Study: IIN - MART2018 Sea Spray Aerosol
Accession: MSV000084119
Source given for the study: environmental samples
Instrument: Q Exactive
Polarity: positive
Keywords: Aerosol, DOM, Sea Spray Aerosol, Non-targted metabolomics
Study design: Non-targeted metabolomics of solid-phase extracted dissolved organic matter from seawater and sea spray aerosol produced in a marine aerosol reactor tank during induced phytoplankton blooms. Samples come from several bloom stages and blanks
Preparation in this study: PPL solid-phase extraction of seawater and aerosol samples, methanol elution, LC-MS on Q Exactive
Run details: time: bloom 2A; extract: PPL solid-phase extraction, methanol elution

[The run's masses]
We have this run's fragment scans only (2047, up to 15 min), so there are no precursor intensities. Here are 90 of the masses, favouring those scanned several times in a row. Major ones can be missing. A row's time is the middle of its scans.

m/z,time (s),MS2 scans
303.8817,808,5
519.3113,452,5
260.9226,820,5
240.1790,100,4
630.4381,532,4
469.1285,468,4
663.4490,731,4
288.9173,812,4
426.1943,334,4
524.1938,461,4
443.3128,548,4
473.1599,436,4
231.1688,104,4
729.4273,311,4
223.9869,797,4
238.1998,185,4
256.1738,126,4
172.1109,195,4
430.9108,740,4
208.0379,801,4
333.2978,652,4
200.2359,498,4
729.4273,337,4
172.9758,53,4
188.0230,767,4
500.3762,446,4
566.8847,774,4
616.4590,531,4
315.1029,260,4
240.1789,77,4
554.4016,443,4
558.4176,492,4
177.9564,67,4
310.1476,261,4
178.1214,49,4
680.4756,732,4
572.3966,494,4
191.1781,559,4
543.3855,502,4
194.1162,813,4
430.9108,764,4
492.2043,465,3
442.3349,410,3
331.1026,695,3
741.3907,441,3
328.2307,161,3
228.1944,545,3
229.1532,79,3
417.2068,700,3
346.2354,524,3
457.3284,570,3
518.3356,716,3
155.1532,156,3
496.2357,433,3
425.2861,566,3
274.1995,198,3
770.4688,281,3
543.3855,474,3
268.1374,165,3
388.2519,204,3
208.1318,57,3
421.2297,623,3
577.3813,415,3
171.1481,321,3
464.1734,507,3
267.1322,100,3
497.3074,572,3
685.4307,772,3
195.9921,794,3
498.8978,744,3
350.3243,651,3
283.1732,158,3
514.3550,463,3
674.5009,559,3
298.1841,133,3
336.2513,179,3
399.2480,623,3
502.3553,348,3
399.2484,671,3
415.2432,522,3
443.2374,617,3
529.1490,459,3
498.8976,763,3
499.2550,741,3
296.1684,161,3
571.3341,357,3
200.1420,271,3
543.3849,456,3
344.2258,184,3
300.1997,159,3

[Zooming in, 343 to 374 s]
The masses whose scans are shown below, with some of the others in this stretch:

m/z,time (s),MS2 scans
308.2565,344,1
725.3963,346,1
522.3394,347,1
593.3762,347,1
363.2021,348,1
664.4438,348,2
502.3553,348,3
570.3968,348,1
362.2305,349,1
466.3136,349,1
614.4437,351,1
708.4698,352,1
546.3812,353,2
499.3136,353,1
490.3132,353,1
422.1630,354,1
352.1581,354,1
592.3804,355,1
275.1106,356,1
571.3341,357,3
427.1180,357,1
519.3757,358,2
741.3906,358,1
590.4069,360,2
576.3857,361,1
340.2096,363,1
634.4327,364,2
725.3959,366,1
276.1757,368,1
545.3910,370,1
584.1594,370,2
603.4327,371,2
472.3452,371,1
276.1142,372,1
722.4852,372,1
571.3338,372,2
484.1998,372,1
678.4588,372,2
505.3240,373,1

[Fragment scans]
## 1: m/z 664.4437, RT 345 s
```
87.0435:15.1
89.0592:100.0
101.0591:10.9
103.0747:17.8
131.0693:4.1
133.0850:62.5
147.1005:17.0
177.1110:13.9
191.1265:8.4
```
C30H66NO14+; most likely C30H62O14 as [M+NH4]+. No structure assigned. (p = 0.97). Class: Organooxygen compounds.
Peaks: 191.1265: C9H19O4+ | 177.1110: C8H17O4+ | 147.1005: C7H15O3+ | 133.0850: C6H13O3+ | 131.0693: C6H11O3+ | 103.0747: C5H11O2+ | 101.0591: C5H9O2+ | 89.0592: C4H9O2+ | 87.0435: C4H7O2+

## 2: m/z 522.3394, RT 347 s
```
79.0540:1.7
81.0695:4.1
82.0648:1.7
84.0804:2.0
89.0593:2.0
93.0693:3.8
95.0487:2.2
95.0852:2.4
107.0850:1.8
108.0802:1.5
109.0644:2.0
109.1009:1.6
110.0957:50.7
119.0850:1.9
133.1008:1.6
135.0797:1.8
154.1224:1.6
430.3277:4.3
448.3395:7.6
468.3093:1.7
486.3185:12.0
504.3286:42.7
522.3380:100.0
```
Ion formula C29H48NO7+; adduct and structure open. (p = 1.00).
Peaks: 522.3380: C29H48NO7+ precursor | 504.3286: C29H46NO6+ (H2O lost) | 486.3185: C29H44NO5+ (2 H2O lost) | 448.3395: C27H46NO4+ (C2H2O3 lost) | 430.3277: C27H44NO3+ (C2H4O4 lost) | 110.0957: C7H12N+ | 95.0852: C7H11+ | 95.0487: C6H7O+ | 93.0693: C7H9+ | 84.0804: C5H10N+ | 81.0695: C6H9+

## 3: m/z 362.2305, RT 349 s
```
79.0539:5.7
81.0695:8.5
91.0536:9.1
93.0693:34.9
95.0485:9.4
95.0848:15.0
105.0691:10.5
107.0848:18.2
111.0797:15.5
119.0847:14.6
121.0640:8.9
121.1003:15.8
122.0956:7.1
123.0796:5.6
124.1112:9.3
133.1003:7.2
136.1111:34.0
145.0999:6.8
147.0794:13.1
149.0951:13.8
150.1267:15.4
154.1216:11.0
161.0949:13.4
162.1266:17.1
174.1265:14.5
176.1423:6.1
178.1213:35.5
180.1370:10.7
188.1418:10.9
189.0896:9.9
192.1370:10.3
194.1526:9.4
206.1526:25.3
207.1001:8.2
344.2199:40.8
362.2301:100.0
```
C21H32NO4+; most likely C21H31NO4 as [M+H]+. No structure assigned. (p = 0.83).
Peaks: 362.2301: C21H32NO4+ precursor | 344.2199: C21H30NO3+ (H2O lost) | 207.1001: C12H15O3+ (C9H17NO lost) | 206.1526: C13H20NO+ (C8H12O3 lost) | 194.1526: C12H20NO+ (C9H12O3 lost) | 192.1370: C12H18NO+ (C9H14O3 lost) | 189.0896: C12H13O2+ (C9H19NO2 lost) | 188.1418: C13H18N+ (C8H14O4 lost) | 180.1370: C11H18NO+ (C10H14O3 lost) | 178.1213: C11H16NO+ (C10H16O3 lost) | 176.1423: C12H18N+ (C9H14O4 lost) | 174.1265: C12H16N+ (C9H16O4 lost) | 162.1266: C11H16N+ | 161.0949: C11H13O+ | 154.1216: C9H16NO+ | 150.1267: C10H16N+ | 149.0951: C10H13O+ | 147.0794: C10H11O+ | 145.0999: C11H13+ | 136.1111: C9H14N+ | 133.1003: C10H13+ | 124.1112: C8H14N+ | 123.0796: C8H11O+ | 122.0956: C8H12N+ | 121.1003: C9H13+ | 121.0640: C8H9O+ | 119.0847: C9H11+ | 111.0797: C7H11O+ | 107.0848: C8H11+ | 105.0691: C8H9+ | 95.0848: C7H11+ | 95.0485: C6H7O+ | 93.0693: C7H9+ | 91.0536: C7H7+ | 81.0695: C6H9+ | 79.0539: C6H7+

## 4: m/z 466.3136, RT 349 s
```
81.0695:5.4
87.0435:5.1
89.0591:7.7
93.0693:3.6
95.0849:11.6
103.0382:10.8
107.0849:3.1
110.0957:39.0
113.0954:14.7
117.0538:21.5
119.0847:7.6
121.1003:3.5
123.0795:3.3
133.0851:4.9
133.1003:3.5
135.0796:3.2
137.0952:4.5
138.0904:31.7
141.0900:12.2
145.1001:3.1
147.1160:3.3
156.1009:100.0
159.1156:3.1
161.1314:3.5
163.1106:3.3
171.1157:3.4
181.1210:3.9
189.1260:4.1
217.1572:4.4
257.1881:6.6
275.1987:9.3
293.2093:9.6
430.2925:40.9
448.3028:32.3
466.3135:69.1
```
Ion formula C26H44NO6+; adduct and structure open. (p = 0.98).
Peaks: 466.3135: C26H44NO6+ precursor | 448.3028: C26H42NO5+ (H2O lost) | 430.2925: C26H40NO4+ (2 H2O lost) | 293.2093: C18H29O3+ (C8H15NO3 lost) | 275.1987: C18H27O2+ (C8H17NO4 lost) | 257.1881: C18H25O+ | 217.1572: C15H21O+ | 189.1260: C13H17O+ | 156.1009: C8H14NO2+ | 141.0900: C8H13O2+ | 138.0904: C8H12NO+ | 137.0952: C9H13O+ | 119.0847: C9H11+ | 117.0538: C5H9O3+ | 113.0954: C7H13O+ | 110.0957: C7H12N+ | 103.0382: C4H7O3+ | 95.0849: C7H11+ | 87.0435: C4H7O2+ | 81.0695: C6H9+

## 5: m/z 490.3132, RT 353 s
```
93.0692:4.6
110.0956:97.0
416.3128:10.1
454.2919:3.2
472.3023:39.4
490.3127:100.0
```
Ion formula C28H44NO6+; adduct and structure open. (p = 1.00).
Peaks: 490.3127: C28H44NO6+ precursor | 472.3023: C28H42NO5+ (H2O lost) | 416.3128: C26H42NO3+ (C2H2O3 lost) | 110.0956: C7H12N+ | 93.0692: C7H9+

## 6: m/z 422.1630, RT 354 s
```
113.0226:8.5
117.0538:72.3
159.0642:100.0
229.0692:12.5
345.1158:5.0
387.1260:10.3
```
C17H28NO11+; most likely C17H24O11 as [M+NH4]+. No structure assigned. (p = 0.93). Class: Glycerolipids.
Peaks: 387.1260: C17H23O10+ (H2O + NH3 lost) | 345.1158: C15H21O9+ (C2H7NO2 lost) | 229.0692: C10H13O6+ (C7H15NO5 lost) | 159.0642: C7H11O4+ | 117.0538: C5H9O3+ | 113.0226: C5H5O3+

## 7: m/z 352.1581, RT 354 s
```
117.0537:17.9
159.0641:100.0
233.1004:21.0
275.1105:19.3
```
Ion formula C14H26NO9+; adduct and structure open. (p = 1.00).
Peaks: 275.1105: C12H19O7+ (C2H7NO2 lost) | 233.1004: C10H17O6+ (C4H9NO3 lost) | 159.0641: C7H11O4+ (C7H15NO5 lost) | 117.0537: C5H9O3+

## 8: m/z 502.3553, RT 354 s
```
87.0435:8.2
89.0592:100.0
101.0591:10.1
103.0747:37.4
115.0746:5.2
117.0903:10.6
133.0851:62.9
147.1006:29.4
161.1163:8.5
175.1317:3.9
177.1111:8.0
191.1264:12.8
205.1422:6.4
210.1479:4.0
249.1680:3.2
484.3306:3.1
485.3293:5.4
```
C23H52NO10+; most likely C23H48O10 as [M+NH4]+. No structure assigned. (p = 0.96). Class: Organooxygen compounds.
Peaks: 485.3293: C23H49O10+ (NH3 lost) | 205.1422: C10H21O4+ | 191.1264: C9H19O4+ | 177.1111: C8H17O4+ | 161.1163: C8H17O3+ | 147.1006: C7H15O3+ | 133.0851: C6H13O3+ | 117.0903: C6H13O2+ | 115.0746: C6H11O2+ | 103.0747: C5H11O2+ | 101.0591: C5H9O2+ | 89.0592: C4H9O2+ | 87.0435: C4H7O2+

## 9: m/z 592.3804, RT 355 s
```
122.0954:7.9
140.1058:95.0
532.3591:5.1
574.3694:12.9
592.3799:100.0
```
Ion formula C33H54NO8+; adduct and structure open. (p = 0.91).
Peaks: 592.3799: C33H54NO8+ precursor | 574.3694: C33H52NO7+ (H2O lost) | 532.3591: C31H50NO6+ (C2H4O2 lost) | 140.1058: C8H14NO+ | 122.0954: C8H12N+

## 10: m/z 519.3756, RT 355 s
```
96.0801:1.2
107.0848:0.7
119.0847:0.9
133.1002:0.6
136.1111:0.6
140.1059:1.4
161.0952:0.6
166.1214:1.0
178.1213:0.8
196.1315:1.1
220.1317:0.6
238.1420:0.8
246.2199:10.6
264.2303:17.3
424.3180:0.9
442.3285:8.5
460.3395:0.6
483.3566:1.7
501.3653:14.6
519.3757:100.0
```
Ion formula C30H51N2O5+; adduct and structure open. (p = 1.00).
Peaks: 519.3757: C30H51N2O5+ precursor | 501.3653: C30H49N2O4+ (H2O lost) | 442.3285: C28H44NO3+ (C2H7NO2 lost) | 424.3180: C28H42NO2+ | 264.2303: C17H30NO+ | 246.2199: C17H28N+ | 238.1420: C13H20NO3+ | 196.1315: C11H18NO2+ | 178.1213: C11H16NO+ | 166.1214: C10H16NO+ | 140.1059: C8H14NO+ | 119.0847: C9H11+ | 96.0801: C6H10N+

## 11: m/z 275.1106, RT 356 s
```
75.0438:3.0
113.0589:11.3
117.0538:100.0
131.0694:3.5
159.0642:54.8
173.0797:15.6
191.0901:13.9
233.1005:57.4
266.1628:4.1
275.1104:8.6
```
Ion formula C12H19O7+; adduct and structure open. May be an in-source fragment. (p = 0.96).
Peaks: 275.1104: C12H19O7+ precursor | 233.1005: C10H17O6+ (C2H2O lost) | 191.0901: C8H15O5+ (C4H4O2 lost) | 173.0797: C8H13O4+ (C4H6O3 lost) | 159.0642: C7H11O4+ (C5H8O3 lost) | 117.0538: C5H9O3+ (C7H10O4 lost) | 113.0589: C6H9O2+ (C6H10O5 lost)

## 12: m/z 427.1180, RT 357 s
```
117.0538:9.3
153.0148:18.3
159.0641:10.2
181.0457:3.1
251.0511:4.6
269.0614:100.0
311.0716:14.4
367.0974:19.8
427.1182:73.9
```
Appears at about the same time as scan 6, and the two masses fit one molecule, C17H24O11, as [M+NH4]+ there and [M+Na]+ here. So this ion is probably C17H24NaO11+.
Peaks: 427.1182: C17H24NaO11+ precursor | 367.0974: C15H20NaO9+ (C2H4O2 lost) | 311.0716: C12H16NaO8+ (C5H8O3 lost) | 269.0614: C10H14NaO7+ (C7H10O4 lost) | 251.0511: C10H12NaO6+ (C7H12O5 lost) | 159.0641: C7H11O4+ | 153.0148: C5H6NaO4+ | 117.0538: C5H9O3+

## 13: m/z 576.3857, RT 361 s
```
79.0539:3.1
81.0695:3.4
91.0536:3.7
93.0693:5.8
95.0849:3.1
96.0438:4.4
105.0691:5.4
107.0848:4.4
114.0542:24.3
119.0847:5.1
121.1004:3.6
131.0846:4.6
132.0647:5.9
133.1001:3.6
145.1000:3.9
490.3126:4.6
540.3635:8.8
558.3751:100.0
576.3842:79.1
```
Ion formula C33H54NO7+; adduct and structure open. (p = 1.00).
Peaks: 576.3842: C33H54NO7+ precursor | 558.3751: C33H52NO6+ (H2O lost) | 540.3635: C33H50NO5+ (2 H2O lost) | 490.3126: C28H44NO6+ (C5H10O lost) | 132.0647: C5H10NO3+ | 131.0846: C10H11+ | 119.0847: C9H11+ | 114.0542: C5H8NO2+ | 107.0848: C8H11+ | 105.0691: C8H9+ | 96.0438: C5H6NO+ | 93.0693: C7H9+

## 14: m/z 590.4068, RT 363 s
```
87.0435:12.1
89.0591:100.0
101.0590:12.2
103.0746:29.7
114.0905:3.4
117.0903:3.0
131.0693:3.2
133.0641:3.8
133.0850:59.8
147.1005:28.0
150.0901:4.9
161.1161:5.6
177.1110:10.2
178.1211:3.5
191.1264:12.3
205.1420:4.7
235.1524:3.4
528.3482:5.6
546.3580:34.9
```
C27H60NO12+; most likely C27H56O12 as [M+NH4]+. No structure assigned. (p = 0.93). Class: Organooxygen compounds.
Peaks: 205.1420: C10H21O4+ | 191.1264: C9H19O4+ | 177.1110: C8H17O4+ | 161.1161: C8H17O3+ | 150.0901: C9H12NO+ | 147.1005: C7H15O3+ | 133.0850: C6H13O3+ | 103.0746: C5H11O2+ | 101.0590: C5H9O2+ | 89.0591: C4H9O2+ | 87.0435: C4H7O2+

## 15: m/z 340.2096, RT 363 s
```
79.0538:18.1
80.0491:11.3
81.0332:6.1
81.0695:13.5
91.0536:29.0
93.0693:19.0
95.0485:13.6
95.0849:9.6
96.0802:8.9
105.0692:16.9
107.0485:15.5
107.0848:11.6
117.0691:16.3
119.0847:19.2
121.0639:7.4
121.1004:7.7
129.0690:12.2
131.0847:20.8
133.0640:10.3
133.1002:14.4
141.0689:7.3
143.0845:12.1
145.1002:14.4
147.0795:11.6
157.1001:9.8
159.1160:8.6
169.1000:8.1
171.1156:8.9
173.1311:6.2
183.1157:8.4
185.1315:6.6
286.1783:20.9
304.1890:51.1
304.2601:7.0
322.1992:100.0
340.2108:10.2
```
Ion formula C18H30NO5+; adduct and structure open. (p = 1.00).
Peaks: 340.2108: C18H30NO5+ precursor | 322.1992: C18H28NO4+ (H2O lost) | 304.1890: C18H26NO3+ (2 H2O lost) | 286.1783: C18H24NO2+ (3 H2O lost) | 185.1315: C14H17+ | 183.1157: C14H15+ | 173.1311: C13H17+ (C5H13NO5 lost) | 171.1156: C13H15+ | 169.1000: C13H13+ | 159.1160: C12H15+ (C6H15NO5 lost) | 157.1001: C12H13+ | 147.0795: C10H11O+ (C8H19NO4 lost) | 145.1002: C11H13+ (C7H17NO5 lost) | 143.0845: C11H11+ | 141.0689: C11H9+ | 133.1002: C10H13+ | 133.0640: C9H9O+ | 131.0847: C10H11+ | 129.0690: C10H9+ | 121.1004: C9H13+ | 121.0639: C8H9O+ | 119.0847: C9H11+ | 117.0691: C9H9+ | 107.0848: C8H11+ | 107.0485: C7H7O+ | 105.0692: C8H9+ | 96.0802: C6H10N+ | 95.0849: C7H11+ | 95.0485: C6H7O+ | 93.0693: C7H9+ | 91.0536: C7H7+ | 81.0695: C6H9+ | 81.0332: C5H5O+ | 80.0491: C5H6N+ | 79.0538: C6H7+

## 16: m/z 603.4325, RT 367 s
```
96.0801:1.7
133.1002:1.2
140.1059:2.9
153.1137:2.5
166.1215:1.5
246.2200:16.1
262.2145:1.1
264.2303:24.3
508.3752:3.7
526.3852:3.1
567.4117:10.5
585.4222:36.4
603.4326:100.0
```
Ion formula C35H59N2O6+; adduct and structure open. (p = 0.98).
Peaks: 603.4326: C35H59N2O6+ precursor | 585.4222: C35H57N2O5+ (H2O lost) | 567.4117: C35H55N2O4+ (2 H2O lost) | 526.3852: C33H52NO4+ (C2H7NO2 lost) | 508.3752: C33H50NO3+ | 264.2303: C17H30NO+ | 246.2200: C17H28N+ | 166.1215: C10H16NO+ | 140.1059: C8H14NO+ | 96.0801: C6H10N+

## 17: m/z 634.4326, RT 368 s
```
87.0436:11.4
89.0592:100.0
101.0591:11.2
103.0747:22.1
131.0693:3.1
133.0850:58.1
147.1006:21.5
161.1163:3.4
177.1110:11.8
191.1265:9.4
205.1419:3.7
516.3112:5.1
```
C29H64NO13+; most likely C29H60O13 as [M+NH4]+. No structure assigned. (p = 0.96). Class: Organooxygen compounds.
Peaks: 191.1265: C9H19O4+ | 177.1110: C8H17O4+ | 147.1006: C7H15O3+ | 133.0850: C6H13O3+ | 103.0747: C5H11O2+ | 101.0591: C5H9O2+ | 89.0592: C4H9O2+ | 87.0436: C4H7O2+

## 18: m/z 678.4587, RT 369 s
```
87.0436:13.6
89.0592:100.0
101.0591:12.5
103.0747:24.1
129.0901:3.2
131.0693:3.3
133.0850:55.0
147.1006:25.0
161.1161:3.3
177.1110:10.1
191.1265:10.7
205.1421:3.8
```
C31H68NO14+; most likely C31H64O14 as [M+NH4]+. No structure assigned. (p = 0.93). Class: Organooxygen compounds.
Peaks: 191.1265: C9H19O4+ | 177.1110: C8H17O4+ | 147.1006: C7H15O3+ | 133.0850: C6H13O3+ | 103.0747: C5H11O2+ | 101.0591: C5H9O2+ | 89.0592: C4H9O2+ | 87.0436: C4H7O2+

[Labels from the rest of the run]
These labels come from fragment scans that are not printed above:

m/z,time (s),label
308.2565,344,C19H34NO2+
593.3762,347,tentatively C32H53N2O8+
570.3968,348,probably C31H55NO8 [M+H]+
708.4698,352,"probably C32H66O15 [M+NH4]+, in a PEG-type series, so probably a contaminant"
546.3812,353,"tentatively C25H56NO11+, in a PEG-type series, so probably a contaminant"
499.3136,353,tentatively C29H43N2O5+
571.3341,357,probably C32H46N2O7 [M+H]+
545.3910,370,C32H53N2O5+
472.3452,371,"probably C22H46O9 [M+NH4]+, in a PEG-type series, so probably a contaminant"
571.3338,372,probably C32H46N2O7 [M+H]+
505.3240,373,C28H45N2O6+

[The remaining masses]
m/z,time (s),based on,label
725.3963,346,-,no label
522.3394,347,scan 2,C29H48NO7+
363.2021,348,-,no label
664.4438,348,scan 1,"probably C30H62O14 [M+NH4]+, in a PEG-type series, so probably a contaminant"
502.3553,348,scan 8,"probably C23H48O10 [M+NH4]+, in a PEG-type series, so probably a contaminant"
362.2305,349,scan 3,probably C21H31NO4 [M+H]+
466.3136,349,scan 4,C26H44NO6+
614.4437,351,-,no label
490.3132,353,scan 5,C28H44NO6+
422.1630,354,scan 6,probably C17H24O11 [M+NH4]+
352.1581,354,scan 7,C14H26NO9+
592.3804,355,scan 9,C33H54NO8+
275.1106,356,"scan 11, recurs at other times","C12H19O7+ (perhaps background, or a peak's tail)"
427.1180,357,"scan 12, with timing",probably [M+Na]+ of the molecule that gives 422.1630 (C17H24O11)
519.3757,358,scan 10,C30H51N2O5+
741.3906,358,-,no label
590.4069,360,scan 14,"probably C27H56O12 [M+NH4]+, in a PEG-type series, so probably a contaminant"
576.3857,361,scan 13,C33H54NO7+
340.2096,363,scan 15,C18H30NO5+
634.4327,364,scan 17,"probably C29H60O13 [M+NH4]+, in a PEG-type series, so probably a contaminant"
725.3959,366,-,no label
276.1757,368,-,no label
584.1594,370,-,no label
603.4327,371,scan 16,C35H59N2O6+
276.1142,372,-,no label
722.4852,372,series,"probably a PEG-type polymer or detergent, in a series with steps of C2H4O"
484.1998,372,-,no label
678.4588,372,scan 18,"probably C31H64O14 [M+NH4]+, in a PEG-type series, so probably a contaminant"

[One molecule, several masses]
- At 354 s, 2 masses probably come from one molecule, C17H24O11: 422.1630 [M+NH4]+ and 427.1180 [M+Na]+.